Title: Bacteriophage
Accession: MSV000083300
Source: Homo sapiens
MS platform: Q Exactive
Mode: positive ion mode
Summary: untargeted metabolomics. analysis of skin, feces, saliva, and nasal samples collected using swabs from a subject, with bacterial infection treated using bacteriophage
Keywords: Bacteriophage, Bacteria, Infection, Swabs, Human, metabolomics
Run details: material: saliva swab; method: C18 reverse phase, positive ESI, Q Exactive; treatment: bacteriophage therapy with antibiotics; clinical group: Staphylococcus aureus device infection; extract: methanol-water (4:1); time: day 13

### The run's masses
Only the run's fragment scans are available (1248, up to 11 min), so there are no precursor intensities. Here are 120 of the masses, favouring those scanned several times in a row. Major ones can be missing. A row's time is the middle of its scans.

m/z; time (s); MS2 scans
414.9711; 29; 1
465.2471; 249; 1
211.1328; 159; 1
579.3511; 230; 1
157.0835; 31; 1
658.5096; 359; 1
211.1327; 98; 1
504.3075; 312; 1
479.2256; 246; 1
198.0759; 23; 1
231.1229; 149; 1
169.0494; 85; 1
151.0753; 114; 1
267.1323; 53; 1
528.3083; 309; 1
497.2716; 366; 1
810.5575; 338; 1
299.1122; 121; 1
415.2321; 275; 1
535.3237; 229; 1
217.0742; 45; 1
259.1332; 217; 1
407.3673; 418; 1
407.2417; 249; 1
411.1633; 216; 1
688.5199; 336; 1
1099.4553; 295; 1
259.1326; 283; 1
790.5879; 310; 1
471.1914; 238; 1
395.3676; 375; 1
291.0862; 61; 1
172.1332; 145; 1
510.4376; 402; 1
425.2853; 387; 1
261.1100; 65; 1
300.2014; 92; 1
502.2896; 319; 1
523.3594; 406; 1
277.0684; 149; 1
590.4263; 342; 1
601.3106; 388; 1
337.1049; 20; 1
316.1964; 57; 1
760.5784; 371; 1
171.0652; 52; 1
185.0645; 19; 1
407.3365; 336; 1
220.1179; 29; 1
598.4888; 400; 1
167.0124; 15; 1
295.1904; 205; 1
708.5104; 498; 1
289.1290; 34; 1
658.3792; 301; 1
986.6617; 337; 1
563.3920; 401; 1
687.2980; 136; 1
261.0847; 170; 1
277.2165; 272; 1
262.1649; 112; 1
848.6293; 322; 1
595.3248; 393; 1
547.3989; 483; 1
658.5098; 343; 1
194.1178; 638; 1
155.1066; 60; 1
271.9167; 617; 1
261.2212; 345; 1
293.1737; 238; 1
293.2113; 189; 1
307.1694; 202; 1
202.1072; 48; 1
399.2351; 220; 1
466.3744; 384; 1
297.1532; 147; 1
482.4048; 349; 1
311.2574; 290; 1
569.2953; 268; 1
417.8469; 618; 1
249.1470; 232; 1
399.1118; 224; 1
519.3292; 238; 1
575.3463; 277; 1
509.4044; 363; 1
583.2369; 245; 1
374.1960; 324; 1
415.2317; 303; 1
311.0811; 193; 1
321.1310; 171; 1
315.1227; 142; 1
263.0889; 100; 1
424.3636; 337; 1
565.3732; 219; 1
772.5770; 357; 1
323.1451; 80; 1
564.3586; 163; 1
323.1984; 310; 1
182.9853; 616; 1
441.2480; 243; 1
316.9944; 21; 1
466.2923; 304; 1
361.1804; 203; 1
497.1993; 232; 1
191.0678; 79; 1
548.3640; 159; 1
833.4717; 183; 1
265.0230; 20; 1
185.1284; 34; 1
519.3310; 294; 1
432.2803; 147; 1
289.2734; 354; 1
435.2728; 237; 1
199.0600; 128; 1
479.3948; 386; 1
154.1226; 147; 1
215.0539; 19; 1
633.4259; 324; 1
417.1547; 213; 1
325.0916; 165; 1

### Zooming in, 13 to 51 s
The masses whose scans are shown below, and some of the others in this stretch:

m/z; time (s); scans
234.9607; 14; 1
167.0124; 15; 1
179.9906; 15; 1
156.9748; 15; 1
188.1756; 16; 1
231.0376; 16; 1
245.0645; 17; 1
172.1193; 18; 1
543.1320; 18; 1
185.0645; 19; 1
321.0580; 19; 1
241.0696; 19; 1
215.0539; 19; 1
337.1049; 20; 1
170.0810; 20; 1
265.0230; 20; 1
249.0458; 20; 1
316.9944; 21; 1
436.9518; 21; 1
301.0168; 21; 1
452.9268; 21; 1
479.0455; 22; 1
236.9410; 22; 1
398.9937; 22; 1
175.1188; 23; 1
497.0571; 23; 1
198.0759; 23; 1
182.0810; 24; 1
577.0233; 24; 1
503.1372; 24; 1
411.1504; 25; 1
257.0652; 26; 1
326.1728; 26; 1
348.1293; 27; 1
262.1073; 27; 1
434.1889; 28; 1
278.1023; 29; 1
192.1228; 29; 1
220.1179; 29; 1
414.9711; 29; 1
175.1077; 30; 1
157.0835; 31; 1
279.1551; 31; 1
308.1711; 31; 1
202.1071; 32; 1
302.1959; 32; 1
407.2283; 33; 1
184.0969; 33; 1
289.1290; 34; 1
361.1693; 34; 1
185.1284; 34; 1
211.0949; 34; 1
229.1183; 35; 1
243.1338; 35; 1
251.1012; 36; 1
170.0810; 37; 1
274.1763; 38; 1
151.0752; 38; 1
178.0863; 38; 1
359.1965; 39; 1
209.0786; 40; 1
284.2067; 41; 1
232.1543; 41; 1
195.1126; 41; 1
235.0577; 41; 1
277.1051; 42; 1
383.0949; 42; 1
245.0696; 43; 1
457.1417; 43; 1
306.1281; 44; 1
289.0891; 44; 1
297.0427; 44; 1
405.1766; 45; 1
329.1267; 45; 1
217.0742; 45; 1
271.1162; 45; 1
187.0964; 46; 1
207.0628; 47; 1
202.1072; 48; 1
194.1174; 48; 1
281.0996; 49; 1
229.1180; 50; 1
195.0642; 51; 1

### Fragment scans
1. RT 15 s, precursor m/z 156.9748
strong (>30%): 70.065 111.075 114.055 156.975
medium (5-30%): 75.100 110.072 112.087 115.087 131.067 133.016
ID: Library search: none. Formula: undetermined.

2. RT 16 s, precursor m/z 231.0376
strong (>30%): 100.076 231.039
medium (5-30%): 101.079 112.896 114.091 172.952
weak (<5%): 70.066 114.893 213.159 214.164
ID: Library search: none. Formula: undetermined.

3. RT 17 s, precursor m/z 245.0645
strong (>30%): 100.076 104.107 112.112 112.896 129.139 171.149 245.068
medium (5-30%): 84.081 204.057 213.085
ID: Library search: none. Formula: undetermined.

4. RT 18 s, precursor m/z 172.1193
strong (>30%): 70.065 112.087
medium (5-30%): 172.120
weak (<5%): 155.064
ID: Ion C6H14N5O+, likely [M+H]+ of C6H13N5O; structure open.
Assigned peaks:
- m/z 172.120 C6H14N5O+ (precursor)
- m/z 112.087 C5H10N3+ loss of CH4N2O
- m/z 70.065 C4H8N+
Possible structures for C6H13N5O [M+H]+ (probability):
- 0.27 Moroxydine, N=C(N=C(N)N)N1CCOCC1
- 0.73 not listed

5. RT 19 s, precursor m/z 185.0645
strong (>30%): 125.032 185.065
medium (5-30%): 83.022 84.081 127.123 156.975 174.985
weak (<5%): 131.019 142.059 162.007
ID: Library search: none. Formula: undetermined.

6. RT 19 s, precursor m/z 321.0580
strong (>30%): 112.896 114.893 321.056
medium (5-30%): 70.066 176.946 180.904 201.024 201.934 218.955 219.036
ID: Likely inorganic or metal-containing ion. This scan alone may not settle the call.

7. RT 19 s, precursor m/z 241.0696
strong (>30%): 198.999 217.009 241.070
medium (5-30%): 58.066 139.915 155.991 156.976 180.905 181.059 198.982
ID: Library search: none. Formula: undetermined. Fragments with one fitting formula: 58.066 C3H8N+.

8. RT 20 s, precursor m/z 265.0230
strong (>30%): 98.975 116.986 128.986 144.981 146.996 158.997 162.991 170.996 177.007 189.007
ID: Reads as calcium adduct ion (CaC7H13O8+).

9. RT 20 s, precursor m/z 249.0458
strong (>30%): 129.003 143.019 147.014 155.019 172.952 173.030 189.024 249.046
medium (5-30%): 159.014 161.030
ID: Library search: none. Formula: undetermined. Neutral losses: C2H4O2 to 189.024.

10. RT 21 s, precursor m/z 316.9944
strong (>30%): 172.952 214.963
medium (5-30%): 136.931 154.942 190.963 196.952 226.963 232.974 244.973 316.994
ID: Likely inorganic or metal-containing ion.

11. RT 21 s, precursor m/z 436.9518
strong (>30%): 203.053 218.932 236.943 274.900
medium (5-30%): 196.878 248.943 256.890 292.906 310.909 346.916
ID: Likely inorganic or metal-containing ion.

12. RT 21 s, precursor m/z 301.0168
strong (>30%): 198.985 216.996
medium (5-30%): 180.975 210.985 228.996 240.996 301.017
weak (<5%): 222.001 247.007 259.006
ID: Likely inorganic or metal-containing ion. This scan alone may not settle the call.

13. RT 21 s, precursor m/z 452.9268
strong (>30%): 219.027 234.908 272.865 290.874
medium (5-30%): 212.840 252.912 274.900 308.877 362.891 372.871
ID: Likely inorganic or metal-containing ion.

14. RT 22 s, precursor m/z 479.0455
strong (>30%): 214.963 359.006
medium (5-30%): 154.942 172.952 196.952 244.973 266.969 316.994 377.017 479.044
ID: Likely inorganic or metal-containing ion. This scan alone may not settle the call.

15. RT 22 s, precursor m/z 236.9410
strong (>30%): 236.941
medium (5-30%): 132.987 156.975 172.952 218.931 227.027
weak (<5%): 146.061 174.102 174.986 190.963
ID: Likely inorganic or metal-containing ion.

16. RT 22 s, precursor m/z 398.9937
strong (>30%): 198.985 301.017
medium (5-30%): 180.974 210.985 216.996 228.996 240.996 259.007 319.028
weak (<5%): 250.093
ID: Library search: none. Candidate ion formulas, none certain: C9H13NaO14P+ 0.44. Neutral losses: H3PO4 to 301.017.

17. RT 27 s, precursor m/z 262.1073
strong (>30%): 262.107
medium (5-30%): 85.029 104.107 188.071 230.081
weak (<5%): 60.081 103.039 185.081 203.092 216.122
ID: Ion formula C14H16NO4+; adduct and structure open.
Assigned peaks:
- m/z 262.107 C14H16NO4+ (precursor)
- m/z 230.081 C13H12NO3+ loss of CH4O
- m/z 188.071 C11H10NO2+ loss of C3H6O2
- m/z 185.081 C9H13O4+ loss of C5H3N
- m/z 103.039 C4H7O3+
- m/z 85.029 C4H5O2+
- m/z 60.081 C3H10N+

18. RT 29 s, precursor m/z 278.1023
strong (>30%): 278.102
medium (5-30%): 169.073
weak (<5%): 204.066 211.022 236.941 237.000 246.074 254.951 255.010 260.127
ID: Ion formula probably C14H16NO5+.
Assigned peaks:
- m/z 278.102 C14H16NO5+ (precursor)
- m/z 204.066 C11H10NO3+ loss of C3H6O2
- m/z 169.073 C8H11NO3+•

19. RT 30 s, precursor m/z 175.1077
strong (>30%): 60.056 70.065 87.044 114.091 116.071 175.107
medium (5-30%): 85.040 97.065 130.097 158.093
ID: Ion C7H15N2O3+, likely [M+H]+ of C7H14N2O3; structure open.
Assigned peaks:
- m/z 175.107 C7H15N2O3+ (precursor)
- m/z 116.071 C5H10NO2+ loss of C2H5NO
- m/z 114.091 C6H12NO+ loss of CH3NO2
- m/z 97.065 C6H9O+ loss of CH6N2O2
- m/z 87.044 C4H7O2+ loss of C3H8N2O
- m/z 85.040 C3H5N2O+ loss of C4H10O2
- m/z 70.065 C4H8N+

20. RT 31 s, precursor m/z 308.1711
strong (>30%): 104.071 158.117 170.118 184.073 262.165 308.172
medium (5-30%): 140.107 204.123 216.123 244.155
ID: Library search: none. Formula: undetermined. Neutral losses: CH2O2 to 262.165, CH2O2 + H2O to 244.155. Fragments with one fitting formula: 170.118 C9H16NO2+, 158.117 C8H16NO2+, 140.107 C8H14NO+, 104.071 C4H10NO2+.

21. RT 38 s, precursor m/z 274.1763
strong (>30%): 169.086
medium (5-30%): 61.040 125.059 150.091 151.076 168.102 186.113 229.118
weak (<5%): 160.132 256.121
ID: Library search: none. Candidate ion formulas, none certain: C12H24N3O4+ 0.84. Top candidate: [M+H]+ of C12H23N3O4. If C12H24N3O4+: fragments: 229.118 C10H17N2O4+, 186.113 C9H16NO3+, 169.086 C9H13O3+, 168.102 C9H14NO2+, 160.132 C8H18NO2+, 151.076 C9H11O2+, 150.091 C9H12NO+, 125.059 C7H9O2+. Neutral losses: C2H7N to 229.118.

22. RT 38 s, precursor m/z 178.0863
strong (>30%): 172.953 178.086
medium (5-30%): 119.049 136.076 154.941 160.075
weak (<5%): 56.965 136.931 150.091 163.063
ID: Ion formula C10H12NO2+; adduct and structure open. This scan alone may not settle the call.

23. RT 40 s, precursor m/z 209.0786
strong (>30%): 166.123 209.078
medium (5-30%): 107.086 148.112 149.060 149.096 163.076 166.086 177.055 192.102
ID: Ion formula C9H14NaO4+; adduct and structure open. Another ion of the same compound would help confirm this.

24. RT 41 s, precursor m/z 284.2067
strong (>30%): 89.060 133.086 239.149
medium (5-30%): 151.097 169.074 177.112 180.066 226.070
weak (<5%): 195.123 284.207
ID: Tentatively 3,6,9,12,15-Pentaoxaheptadecan-1-ol, CCOCCOCCOCCOCCOCCO (C12H26O6, [M+NH4]+). Class: Organooxygen compounds.
Assigned peaks:
- m/z 284.207 C12H30NO6+ (precursor)
- m/z 239.149 C10H23O6+ loss of C2H7N
- m/z 195.123 C8H19O5+ loss of C4H11NO
- m/z 151.097 C6H15O4+
- m/z 133.086 C6H13O3+
- m/z 89.060 C4H9O2+
Possible structures for C12H26O6 [M+NH4]+ (probability):
- 0.54 3,6,9,12,15-Pentaoxaheptadecan-1-ol, CCOCCOCCOCCOCCOCCO
- 0.46 not listed

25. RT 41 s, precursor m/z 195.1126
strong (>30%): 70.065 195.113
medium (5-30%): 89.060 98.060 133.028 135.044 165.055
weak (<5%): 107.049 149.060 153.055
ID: Ion C10H15N2O2+, likely [M+H]+ of C10H14N2O2; structure open.
Assigned peaks:
- m/z 195.113 C10H15N2O2+ (precursor)
- m/z 149.060 C9H9O2+ loss of CH6N2
- m/z 135.044 C8H7O2+ loss of C2H8N2
- m/z 107.049 C7H7O+ loss of C3H8N2O
- m/z 98.060 C5H8NO+ loss of C5H7NO
- m/z 70.065 C4H8N+
Possible structures for C10H14N2O2 [M+H]+ (probability):
- 0.41 O=C1C2CCCN2C(=O)C2CCCN12
- 0.06 C=CCC1NC(=O)C2CCCN2C1=O
- 0.53 not listed

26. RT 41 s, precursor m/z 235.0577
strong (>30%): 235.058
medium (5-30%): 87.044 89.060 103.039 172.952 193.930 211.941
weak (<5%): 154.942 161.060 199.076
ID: Ion formula probably C10H12NaO5+. Another ion of the same compound would help confirm this.

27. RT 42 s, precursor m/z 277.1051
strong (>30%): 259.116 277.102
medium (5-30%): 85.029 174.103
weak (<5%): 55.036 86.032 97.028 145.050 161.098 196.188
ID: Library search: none. Formula: undetermined. Fragments with one fitting formula: 174.103 C10H12N3+, 97.028 C5H5O2+, 85.029 C4H5O2+.

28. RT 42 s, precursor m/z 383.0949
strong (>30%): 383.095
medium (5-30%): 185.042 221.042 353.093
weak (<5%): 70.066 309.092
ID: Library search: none. Formula: undetermined. Neutral losses: C6H10O5 to 221.042. Fragments with one fitting formula: 70.066 C4H8N+. Commonly read as 70.066 (proline immonium), though other structures fit.

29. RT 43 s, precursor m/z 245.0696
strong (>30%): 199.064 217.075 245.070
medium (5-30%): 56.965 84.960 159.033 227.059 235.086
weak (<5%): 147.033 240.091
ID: Likely metal adduct ion.

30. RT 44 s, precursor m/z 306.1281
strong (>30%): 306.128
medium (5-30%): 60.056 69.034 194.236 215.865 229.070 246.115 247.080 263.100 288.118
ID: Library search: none. Formula: undetermined. Neutral losses: H2O to 288.118. Fragments with one fitting formula: 69.034 C4H5O+.

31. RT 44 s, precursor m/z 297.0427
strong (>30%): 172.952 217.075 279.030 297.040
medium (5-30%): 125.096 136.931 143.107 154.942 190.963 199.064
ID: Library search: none. Formula: undetermined.

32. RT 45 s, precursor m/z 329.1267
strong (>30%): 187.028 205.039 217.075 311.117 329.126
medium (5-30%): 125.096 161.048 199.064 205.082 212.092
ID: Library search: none. Formula: undetermined. Neutral losses: H2O to 311.117. Fragments with one fitting formula: 125.096 C8H13O+.

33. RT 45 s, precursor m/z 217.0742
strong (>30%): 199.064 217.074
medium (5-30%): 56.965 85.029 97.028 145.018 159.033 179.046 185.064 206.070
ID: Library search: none. Candidate ion formulas, none certain: C9H14ClN2O2+ 0.10. Neutral losses: H2O to 199.064. Fragments with one fitting formula: 97.028 C5H5O2+, 85.029 C4H5O2+.

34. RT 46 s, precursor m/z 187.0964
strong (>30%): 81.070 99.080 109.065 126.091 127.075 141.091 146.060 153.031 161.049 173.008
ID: Ion C9H15O4+, likely [M+H]+ of C9H14O4; structure open.

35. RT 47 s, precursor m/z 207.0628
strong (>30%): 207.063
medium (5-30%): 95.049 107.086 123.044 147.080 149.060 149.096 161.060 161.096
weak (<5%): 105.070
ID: Ion formula probably C9H12NaO4+. Another ion of the same compound would help confirm this.

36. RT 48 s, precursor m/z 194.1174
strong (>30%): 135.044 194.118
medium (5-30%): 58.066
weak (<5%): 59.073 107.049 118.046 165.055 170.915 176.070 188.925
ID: [M]+ of C11H16NO2; a weak lead is (4-carboxyphenyl)methyl-trimethylazanium, C[N+](C)(C)Cc1ccc(C(=O)O)cc1 or something close to it.
Assigned peaks:
- m/z 194.118 C11H16NO2+ (precursor)
- m/z 135.044 C8H7O2+ loss of C3H9N
- m/z 107.049 C7H7O+ loss of C4H9NO
- m/z 58.066 C3H8N+
Possible structures for C11H16NO2 [M]+ (probability):
- 0.50 (4-carboxyphenyl)methyl-trimethylazanium, C[N+](C)(C)Cc1ccc(C(=O)O)cc1
- 0.06 (3-carboxyphenyl)methyl-trimethylazanium, C[N+](C)(C)Cc1cccc(C(=O)O)c1
- 0.44 not listed

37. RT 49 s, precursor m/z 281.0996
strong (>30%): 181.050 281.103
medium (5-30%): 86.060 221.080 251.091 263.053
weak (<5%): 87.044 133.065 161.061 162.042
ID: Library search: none. Formula: undetermined. Fragments with one fitting formula: 87.044 C4H7O2+, 86.060 C4H8NO+.

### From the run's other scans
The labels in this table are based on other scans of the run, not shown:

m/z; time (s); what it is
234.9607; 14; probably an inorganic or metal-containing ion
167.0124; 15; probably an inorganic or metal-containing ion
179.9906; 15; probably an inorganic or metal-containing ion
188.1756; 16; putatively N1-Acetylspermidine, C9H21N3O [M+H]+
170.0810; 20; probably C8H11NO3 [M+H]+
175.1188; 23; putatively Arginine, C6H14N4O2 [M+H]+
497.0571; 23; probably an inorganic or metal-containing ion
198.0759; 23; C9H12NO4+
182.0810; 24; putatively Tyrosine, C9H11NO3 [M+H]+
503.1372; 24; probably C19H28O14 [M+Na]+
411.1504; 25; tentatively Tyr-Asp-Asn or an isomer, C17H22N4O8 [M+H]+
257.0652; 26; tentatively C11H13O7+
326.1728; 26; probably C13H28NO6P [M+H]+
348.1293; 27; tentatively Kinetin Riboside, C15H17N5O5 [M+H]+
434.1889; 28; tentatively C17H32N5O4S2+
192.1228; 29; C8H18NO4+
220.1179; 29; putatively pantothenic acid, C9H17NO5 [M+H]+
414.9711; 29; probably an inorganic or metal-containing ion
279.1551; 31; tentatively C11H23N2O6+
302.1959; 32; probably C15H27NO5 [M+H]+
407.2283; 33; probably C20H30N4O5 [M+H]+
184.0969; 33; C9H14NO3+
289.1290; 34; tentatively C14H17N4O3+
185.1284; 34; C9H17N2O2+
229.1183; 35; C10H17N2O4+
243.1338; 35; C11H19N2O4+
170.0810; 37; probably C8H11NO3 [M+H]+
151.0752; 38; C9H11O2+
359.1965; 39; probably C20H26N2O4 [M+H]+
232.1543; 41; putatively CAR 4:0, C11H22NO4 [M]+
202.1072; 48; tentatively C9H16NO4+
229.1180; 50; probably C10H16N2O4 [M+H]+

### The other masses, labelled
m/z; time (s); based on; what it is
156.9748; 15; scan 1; no label
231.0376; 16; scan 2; no label
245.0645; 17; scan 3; no label
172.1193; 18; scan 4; probably C6H13N5O [M+H]+
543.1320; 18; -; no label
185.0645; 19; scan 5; no label
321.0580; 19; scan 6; probably an inorganic or metal-containing ion
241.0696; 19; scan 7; no label
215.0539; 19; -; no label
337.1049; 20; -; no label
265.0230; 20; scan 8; probably a calcium adduct ion
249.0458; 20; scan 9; no label
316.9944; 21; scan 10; probably an inorganic or metal-containing ion
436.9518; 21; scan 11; probably an inorganic or metal-containing ion
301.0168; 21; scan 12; probably an inorganic or metal-containing ion
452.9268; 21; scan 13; probably an inorganic or metal-containing ion
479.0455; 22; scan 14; probably an inorganic or metal-containing ion
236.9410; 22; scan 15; probably an inorganic or metal-containing ion
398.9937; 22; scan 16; no label
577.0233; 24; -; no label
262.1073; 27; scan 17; C14H16NO4+
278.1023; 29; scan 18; tentatively C14H16NO5+
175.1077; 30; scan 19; probably C7H14N2O3 [M+H]+
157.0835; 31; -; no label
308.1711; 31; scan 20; no label
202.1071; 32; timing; probably [M+H-H2O]+ of the molecule that gives 220.1179 (putatively pantothenic acid)
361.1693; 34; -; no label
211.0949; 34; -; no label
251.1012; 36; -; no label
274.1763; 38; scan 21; no label
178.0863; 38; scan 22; probably C10H12NO2+
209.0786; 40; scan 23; probably C9H14NaO4+
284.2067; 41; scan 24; tentatively 3,6,9,12,15-Pentaoxaheptadecan-1-ol, C12H26O6 [M+NH4]+, usually a lab contaminant
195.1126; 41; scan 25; probably C10H14N2O2 [M+H]+
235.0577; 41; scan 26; tentatively C10H12NaO5+
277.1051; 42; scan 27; no label
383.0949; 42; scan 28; no label
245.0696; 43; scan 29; probably a metal adduct ion
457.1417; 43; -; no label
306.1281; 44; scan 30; no label
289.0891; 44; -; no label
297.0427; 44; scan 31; no label
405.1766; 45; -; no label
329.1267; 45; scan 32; no label
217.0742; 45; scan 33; no label
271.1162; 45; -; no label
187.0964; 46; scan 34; probably C9H14O4 [M+H]+
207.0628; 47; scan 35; tentatively C9H12NaO4+
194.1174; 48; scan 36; tentatively (4-carboxyphenyl)methyl-trimethylazanium or an isomer, C11H16NO2 [M]+, usually a lab contaminant
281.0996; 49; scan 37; no label
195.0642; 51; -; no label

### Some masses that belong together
- At 29 s, 2 masses probably come from one molecule, putatively pantothenic acid (C9H17NO5): 220.1179 [M+H]+ and 202.1071 [M+H-H2O]+.